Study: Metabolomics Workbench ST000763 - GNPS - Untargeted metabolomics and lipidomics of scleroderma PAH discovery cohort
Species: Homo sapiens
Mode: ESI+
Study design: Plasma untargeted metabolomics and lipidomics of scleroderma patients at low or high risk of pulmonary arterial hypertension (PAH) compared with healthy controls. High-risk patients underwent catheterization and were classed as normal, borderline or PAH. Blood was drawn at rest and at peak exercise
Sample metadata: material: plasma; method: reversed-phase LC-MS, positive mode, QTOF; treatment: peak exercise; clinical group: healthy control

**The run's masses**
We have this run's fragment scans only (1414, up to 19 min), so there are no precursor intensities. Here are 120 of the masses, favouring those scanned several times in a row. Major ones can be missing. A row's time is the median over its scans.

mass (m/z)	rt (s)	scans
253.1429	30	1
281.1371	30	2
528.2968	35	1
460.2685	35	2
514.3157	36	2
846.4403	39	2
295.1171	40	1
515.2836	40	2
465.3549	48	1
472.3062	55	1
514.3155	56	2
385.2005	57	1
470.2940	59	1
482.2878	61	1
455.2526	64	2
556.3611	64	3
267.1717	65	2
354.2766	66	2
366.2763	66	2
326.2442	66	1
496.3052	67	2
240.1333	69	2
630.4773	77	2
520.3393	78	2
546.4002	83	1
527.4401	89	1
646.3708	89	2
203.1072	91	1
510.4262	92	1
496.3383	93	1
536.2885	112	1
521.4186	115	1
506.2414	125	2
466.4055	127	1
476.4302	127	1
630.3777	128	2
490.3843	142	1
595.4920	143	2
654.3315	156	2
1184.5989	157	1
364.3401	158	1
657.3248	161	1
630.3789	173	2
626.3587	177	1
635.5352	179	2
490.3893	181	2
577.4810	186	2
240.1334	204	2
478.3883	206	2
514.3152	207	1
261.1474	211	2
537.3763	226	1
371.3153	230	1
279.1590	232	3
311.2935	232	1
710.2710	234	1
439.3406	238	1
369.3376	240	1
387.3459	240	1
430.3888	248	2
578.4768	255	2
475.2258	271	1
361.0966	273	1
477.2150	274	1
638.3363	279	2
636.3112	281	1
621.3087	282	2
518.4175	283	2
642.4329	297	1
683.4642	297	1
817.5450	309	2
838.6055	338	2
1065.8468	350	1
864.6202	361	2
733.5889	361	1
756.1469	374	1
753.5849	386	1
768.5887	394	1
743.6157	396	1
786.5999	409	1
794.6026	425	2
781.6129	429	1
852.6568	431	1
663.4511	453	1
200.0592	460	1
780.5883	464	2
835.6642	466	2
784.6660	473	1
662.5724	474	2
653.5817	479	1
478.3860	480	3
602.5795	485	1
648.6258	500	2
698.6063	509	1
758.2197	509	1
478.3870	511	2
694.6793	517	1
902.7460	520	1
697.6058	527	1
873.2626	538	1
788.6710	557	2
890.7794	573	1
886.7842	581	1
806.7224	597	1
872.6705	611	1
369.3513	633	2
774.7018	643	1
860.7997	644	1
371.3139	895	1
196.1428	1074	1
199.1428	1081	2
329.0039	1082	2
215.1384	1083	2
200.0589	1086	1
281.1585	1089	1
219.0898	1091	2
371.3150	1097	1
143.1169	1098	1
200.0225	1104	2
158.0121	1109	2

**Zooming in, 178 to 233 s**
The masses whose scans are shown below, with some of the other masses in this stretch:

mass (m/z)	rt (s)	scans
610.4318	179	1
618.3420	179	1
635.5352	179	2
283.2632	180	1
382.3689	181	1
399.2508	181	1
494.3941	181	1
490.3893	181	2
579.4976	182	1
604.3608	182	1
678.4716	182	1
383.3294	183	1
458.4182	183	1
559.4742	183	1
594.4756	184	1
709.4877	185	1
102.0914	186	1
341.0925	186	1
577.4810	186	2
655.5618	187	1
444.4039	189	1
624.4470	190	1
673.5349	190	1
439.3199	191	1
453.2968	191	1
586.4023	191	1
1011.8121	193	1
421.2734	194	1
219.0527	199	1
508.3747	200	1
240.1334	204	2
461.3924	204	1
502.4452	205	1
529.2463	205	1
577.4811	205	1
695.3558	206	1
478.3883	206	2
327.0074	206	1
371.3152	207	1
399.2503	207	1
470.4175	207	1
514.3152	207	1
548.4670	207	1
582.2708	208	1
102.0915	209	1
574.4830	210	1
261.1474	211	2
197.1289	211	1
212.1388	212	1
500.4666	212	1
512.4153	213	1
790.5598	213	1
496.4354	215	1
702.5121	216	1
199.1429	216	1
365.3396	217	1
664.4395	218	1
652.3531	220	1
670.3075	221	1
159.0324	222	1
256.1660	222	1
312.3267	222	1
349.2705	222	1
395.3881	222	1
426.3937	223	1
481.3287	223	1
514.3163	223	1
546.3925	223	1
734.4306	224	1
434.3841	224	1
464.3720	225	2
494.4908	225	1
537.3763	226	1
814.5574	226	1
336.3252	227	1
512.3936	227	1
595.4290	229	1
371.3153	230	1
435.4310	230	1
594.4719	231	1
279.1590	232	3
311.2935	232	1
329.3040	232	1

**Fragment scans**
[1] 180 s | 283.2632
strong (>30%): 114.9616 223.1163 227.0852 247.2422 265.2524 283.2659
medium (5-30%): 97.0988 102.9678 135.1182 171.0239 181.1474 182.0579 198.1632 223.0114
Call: Mass differences fit H2O to 265.2524, 2 H2O to 247.2422. Formula: undetermined. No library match.

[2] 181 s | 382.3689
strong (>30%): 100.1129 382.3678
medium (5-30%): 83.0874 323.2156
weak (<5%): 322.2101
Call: Tentative composition C24H48NO2+. This scan alone may not settle the call. Confidence 0.73.
Peak assignments: 100.1129: C6H14N+ | 382.3678: precursor

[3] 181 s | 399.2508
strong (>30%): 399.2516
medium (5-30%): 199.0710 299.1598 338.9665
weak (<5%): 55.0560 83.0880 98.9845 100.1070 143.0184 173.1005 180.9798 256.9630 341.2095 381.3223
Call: Likely Tri(butoxyethyl)phosphate, CCCCOCCOP(=O)(OCCOCCCC)OCCOCCCC (C18H39O7P, [M+H]+).

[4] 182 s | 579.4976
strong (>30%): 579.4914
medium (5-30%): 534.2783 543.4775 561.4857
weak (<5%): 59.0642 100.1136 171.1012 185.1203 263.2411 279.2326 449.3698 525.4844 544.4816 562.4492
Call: Mass differences fit H2O to 561.4857, 2 H2O to 543.4775. Formula: undetermined. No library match.

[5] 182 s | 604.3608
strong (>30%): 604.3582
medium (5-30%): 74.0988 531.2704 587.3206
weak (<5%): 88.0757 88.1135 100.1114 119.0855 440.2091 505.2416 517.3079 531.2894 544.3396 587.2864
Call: By mass alone: 119.0855 C9H11+, 100.1114 C6H14N+, 88.0757 C4H10NO+. Formula: undetermined. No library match.

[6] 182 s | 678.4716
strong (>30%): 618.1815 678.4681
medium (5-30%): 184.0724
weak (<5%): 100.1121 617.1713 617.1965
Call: Tentative composition C35H69NO9P+.

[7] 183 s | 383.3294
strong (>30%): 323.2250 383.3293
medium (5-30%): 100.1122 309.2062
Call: Tentative composition C27H43O+. The call may need more than this one scan.

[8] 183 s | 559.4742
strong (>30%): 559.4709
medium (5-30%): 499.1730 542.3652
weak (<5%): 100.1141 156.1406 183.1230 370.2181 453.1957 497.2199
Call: Tentative composition C36H63O4+. This scan alone may not settle the call.

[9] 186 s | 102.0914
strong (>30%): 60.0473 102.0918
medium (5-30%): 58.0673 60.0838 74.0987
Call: Tentative composition C5H12NO+.

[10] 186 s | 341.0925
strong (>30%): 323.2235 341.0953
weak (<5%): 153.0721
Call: Tentative composition C19H18O4P+. This scan alone may not settle the call.

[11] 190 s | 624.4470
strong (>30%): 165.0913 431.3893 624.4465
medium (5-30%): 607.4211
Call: C35H62NO8+; most likely C35H58O8 as [M+NH4]+. No structure assigned. Confidence 1.00. Likely class: Prenol lipids.
Structure candidates for C35H58O8 [M+NH4]+, most likely first: Cc1c(C)c2c(c(C)c1OC1OC(C(=O)O)C(O)C(O)C1O)CCC(C)(CCCC(C)CCCC(C)CCCC(C)C)O2 (in silico) 0.23 | something else 0.77
Peak assignments: 165.0913: C10H13O2+ | 431.3893: C29H51O2+ | 607.4211: C35H59O8+ (NH3 lost) | 624.4465: precursor

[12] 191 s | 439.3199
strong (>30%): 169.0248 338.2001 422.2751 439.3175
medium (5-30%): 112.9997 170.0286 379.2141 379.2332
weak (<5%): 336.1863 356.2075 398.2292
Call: Tentative composition C27H44NaO3+. This ion alone may not settle the call.

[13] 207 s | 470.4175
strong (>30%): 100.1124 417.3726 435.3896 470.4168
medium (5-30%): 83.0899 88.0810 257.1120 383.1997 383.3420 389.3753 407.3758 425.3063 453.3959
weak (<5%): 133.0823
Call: Ion formula C28H56NO4+; adduct and structure open. Confidence 0.98.
Peak assignments: 389.3753: C27H49O+ | 417.3726: C28H49O2+ (2 H2O + NH3 lost) | 453.3959: C28H53O4+ (NH3 lost) | 470.4168: precursor

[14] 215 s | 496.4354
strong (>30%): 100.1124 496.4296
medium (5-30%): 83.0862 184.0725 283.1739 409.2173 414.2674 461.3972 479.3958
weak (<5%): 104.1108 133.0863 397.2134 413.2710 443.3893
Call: Mass differences fit H2O + NH3 to 461.3972. By mass alone: 100.1124 C6H14N+, 83.0862 C6H11+. Formula: undetermined. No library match.

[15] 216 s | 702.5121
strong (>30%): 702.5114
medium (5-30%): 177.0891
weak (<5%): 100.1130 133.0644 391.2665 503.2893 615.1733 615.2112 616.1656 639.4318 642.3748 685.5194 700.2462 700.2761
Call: [M+H]+ of C39H67N5O6; probably Soblidotin, CCC(C)C(C(CC(=O)N1CCCC1C(OC)C(C)C(=O)NCCc1ccccc1)OC)N(C)C(=O)C(NC(=O)C(C(C)C)N(C)C)C(C)C or a near isomer. This scan alone may not settle the call. Confidence 0.74.
Structure candidates for C39H67N5O6 [M+H]+, most likely first: Soblidotin, CCC(C)C(C(CC(=O)N1CCCC1C(OC)C(C)C(=O)NCCc1ccccc1)OC)N(C)C(=O)C(NC(=O)C(C(C)C)N(C)C)C(C)C 0.32 | CCC(C)C(C(CC(=O)C1(C(OC)C(C)C(=O)NCCc2ccccc2)CCCN1)OC)N(C)C(=O)C(NC(=O)C(C(C)C)N(C)C)C(C)C 0.04 | something else 0.64
Peak assignments: 100.1130: C6H14N+ | 133.0644: C9H9O+ | 177.0891: C9H11N3O+• | 503.2893: C26H39N4O6+ | 702.5114: precursor

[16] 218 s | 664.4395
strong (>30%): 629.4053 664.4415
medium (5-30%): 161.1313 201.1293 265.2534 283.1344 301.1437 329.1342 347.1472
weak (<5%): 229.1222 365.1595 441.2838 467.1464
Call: Tentative composition C37H62NO9+. Confidence 0.64.
Peak assignments: 229.1222: C15H17O2+ | 265.2534: C18H33O+ | 283.1344: C18H19O3+ | 301.1437: C18H21O4+ | 329.1342: C26H17+ | 347.1472: C19H23O6+ | 365.1595: C19H25O7+ | 441.2838: C24H41O7+ | 629.4053: C37H57O8+ (H2O + NH3 lost) | 664.4415: precursor

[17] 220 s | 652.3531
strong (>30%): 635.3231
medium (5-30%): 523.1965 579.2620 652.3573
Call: Tentative composition C34H56NO7P2+. Confidence 0.57.
Peak assignments: 579.2620: C30H45O7P2+ (C4H11N lost) | 635.3231: C34H53O7P2+ (NH3 lost) | 652.3573: precursor

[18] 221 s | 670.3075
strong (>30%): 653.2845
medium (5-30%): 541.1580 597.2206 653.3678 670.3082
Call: Mass differences fit NH3 to 653.2845. Ranked ion formulas (unconfirmed): C36H45N3NaO8+, score 0.30; C36H43F3N3O6+, score 0.11; C38H44N3O8+, score 0.08. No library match.

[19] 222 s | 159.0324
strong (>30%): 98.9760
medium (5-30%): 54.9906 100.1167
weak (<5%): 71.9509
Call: Likely inorganic or metal-containing ion. Confidence 0.80.

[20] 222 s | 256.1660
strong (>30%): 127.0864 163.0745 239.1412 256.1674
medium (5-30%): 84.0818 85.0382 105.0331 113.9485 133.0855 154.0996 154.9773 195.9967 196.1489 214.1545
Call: Tentative composition C12H22N3O3+. Confidence 0.87.
Peak assignments: 84.0818: C5H10N+ | 105.0331: C7H5O+ | 127.0864: C6H11N2O+ | 163.0745: C10H11O2+ | 214.1545: C10H20N3O2+ (C2H2O lost) | 256.1674: precursor

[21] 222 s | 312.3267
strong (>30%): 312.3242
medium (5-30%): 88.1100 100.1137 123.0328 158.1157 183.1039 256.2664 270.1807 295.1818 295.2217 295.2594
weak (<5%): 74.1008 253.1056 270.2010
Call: Tentative composition C20H42NO+. This scan alone may not settle the call.

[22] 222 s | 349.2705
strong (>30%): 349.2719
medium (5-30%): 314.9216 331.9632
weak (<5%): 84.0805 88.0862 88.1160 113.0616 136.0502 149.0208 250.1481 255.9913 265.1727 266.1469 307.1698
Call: By mass alone: 88.0862 C3H10N3+, 84.0805 C5H10N+. Possible markers: 84.0805 (lysine or pipecolate immonium). Formula: undetermined. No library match.

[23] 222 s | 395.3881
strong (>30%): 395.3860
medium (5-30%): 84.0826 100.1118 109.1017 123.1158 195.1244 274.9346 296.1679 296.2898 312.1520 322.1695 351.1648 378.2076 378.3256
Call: By mass alone: 109.1017 C8H13+, 100.1118 C6H14N+. Formula: undetermined. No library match.

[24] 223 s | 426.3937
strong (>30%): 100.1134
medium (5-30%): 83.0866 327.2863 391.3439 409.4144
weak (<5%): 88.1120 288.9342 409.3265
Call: Ion formula C26H52NO3+; adduct and structure open. This scan alone may not settle the call.

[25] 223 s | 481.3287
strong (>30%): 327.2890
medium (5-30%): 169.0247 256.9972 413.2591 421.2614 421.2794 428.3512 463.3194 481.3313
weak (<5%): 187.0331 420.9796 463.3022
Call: Ranked ion formulas (unconfirmed): C26H45N2O6+, score 0.14. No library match.

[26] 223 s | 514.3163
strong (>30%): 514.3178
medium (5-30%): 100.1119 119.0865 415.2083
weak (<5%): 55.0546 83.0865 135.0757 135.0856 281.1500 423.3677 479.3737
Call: By mass alone: 119.0865 C9H11+, 100.1119 C6H14N+, 83.0865 C6H11+. Formula: undetermined. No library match.

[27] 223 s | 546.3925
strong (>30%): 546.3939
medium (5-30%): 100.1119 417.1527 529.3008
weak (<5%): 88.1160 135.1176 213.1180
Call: By mass alone: 135.1176 C10H15+, 100.1119 C6H14N+. Formula: undetermined. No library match.

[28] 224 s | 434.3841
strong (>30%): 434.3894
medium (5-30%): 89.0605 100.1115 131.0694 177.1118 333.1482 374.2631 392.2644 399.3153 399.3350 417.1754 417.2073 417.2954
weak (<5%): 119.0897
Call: By mass alone: 100.1115 C6H14N+, 89.0605 C4H9O2+. Possible markers: 89.0605 (polyethylene glycol unit). Formula: undetermined. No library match.

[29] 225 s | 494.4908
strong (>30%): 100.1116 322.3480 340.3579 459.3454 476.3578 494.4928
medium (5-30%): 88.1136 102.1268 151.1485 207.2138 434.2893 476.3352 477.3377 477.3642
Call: Tentative composition C32H64NO2+. This scan alone may not settle the call.

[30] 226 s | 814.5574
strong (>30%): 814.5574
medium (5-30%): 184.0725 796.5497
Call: Probably PC 36:4;O2, C44H80NO10P, as [M+H]+. Confidence 0.74.
Peak assignments: 184.0725: C5H15NO4P+ | 796.5497: C44H79NO9P+ (H2O lost) | 814.5574: precursor

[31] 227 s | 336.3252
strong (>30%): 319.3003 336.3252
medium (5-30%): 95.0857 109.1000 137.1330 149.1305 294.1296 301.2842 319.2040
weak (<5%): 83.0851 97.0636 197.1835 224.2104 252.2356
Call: Tentative composition C22H42NO+. Confidence 0.82.
Peak assignments: 83.0851: C6H11+ | 95.0857: C7H11+ | 137.1330: C10H17+ | 319.3003: C22H39O+ (NH3 lost) | 336.3252: precursor

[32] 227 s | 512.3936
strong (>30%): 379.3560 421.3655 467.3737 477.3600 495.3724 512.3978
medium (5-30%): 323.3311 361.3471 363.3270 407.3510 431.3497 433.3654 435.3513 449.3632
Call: C29H54NO6+; most likely C29H50O6 as [M+NH4]+. No structure assigned. Confidence 0.88.
Peak assignments: 323.3311: C22H43O+ | 361.3471: C25H45O+ | 363.3270: C24H43O2+ | 379.3560: C25H47O2+ | 407.3510: C26H47O3+ | 421.3655: C27H49O3+ (C2H5NO3 lost) | 431.3497: C28H47O3+ | 433.3654: C28H49O3+ (CH5NO3 lost) | 449.3632: C28H49O4+ (CH5NO2 lost) | 467.3737: C28H51O5+ (CH3NO lost) | 477.3600: C29H49O5+ (H2O + NH3 lost) | 512.3978: precursor

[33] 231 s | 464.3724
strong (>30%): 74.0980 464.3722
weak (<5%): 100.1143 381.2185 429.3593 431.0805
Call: Tentative composition C28H50NO4+. This scan alone may not settle the call.

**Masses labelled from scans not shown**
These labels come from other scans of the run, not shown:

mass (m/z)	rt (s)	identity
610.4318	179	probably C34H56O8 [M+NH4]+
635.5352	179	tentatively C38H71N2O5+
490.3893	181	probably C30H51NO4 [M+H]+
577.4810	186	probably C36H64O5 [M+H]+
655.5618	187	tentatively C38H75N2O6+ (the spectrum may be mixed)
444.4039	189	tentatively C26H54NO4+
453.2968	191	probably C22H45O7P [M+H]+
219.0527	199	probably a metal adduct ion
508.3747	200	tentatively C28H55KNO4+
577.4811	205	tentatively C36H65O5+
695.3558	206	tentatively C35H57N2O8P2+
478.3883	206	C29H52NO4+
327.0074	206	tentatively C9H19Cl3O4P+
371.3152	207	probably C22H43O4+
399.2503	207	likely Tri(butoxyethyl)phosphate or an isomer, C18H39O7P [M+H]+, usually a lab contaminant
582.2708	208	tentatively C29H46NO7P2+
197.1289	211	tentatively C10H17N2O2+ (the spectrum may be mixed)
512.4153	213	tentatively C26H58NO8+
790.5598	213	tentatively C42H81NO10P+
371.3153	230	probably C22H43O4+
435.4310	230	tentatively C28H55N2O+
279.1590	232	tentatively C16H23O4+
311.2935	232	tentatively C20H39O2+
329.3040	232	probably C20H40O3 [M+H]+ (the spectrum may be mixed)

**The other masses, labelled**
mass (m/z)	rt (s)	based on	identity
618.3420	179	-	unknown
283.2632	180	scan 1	unknown
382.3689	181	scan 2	tentatively C24H48NO2+
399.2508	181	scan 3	likely Tri(butoxyethyl)phosphate, C18H39O7P [M+H]+, usually a lab contaminant
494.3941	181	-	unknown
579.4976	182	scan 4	unknown
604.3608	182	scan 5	unknown
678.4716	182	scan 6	tentatively C35H69NO9P+
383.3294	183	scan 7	tentatively C27H43O+
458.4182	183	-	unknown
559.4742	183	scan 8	tentatively C36H63O4+
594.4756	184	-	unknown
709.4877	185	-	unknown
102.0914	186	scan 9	tentatively C5H12NO+
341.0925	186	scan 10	tentatively C19H18O4P+
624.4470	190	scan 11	probably C35H58O8 [M+NH4]+
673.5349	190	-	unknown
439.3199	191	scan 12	tentatively C27H44NaO3+
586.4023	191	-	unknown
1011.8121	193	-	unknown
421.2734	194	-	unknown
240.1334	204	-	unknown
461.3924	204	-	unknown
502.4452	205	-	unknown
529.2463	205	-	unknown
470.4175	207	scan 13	C28H56NO4+
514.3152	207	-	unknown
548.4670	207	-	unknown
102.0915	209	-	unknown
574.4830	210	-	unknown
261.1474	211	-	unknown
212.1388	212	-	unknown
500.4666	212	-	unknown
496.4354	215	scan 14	unknown
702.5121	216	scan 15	likely Soblidotin or an isomer, C39H67N5O6 [M+H]+
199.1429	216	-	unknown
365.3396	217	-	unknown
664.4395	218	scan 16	tentatively C37H62NO9+
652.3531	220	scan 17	tentatively C34H56NO7P2+
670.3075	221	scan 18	unknown
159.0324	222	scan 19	probably an inorganic or metal-containing ion
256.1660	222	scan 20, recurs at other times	tentatively C12H22N3O3+ (perhaps background, or a peak's tail)
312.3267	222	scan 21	tentatively C20H42NO+
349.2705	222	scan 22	unknown
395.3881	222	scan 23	unknown
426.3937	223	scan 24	probably C26H52NO3+
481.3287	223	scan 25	unknown
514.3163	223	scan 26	unknown
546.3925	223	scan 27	unknown
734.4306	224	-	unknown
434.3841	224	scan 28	unknown
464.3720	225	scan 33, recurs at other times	tentatively C28H50NO4+ (perhaps background, or a peak's tail)
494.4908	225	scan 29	tentatively C32H64NO2+
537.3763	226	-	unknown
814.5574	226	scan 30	likely PC 36:4;O2, C44H80NO10P [M+H]+
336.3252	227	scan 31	tentatively C22H42NO+
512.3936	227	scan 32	probably C29H50O6 [M+NH4]+
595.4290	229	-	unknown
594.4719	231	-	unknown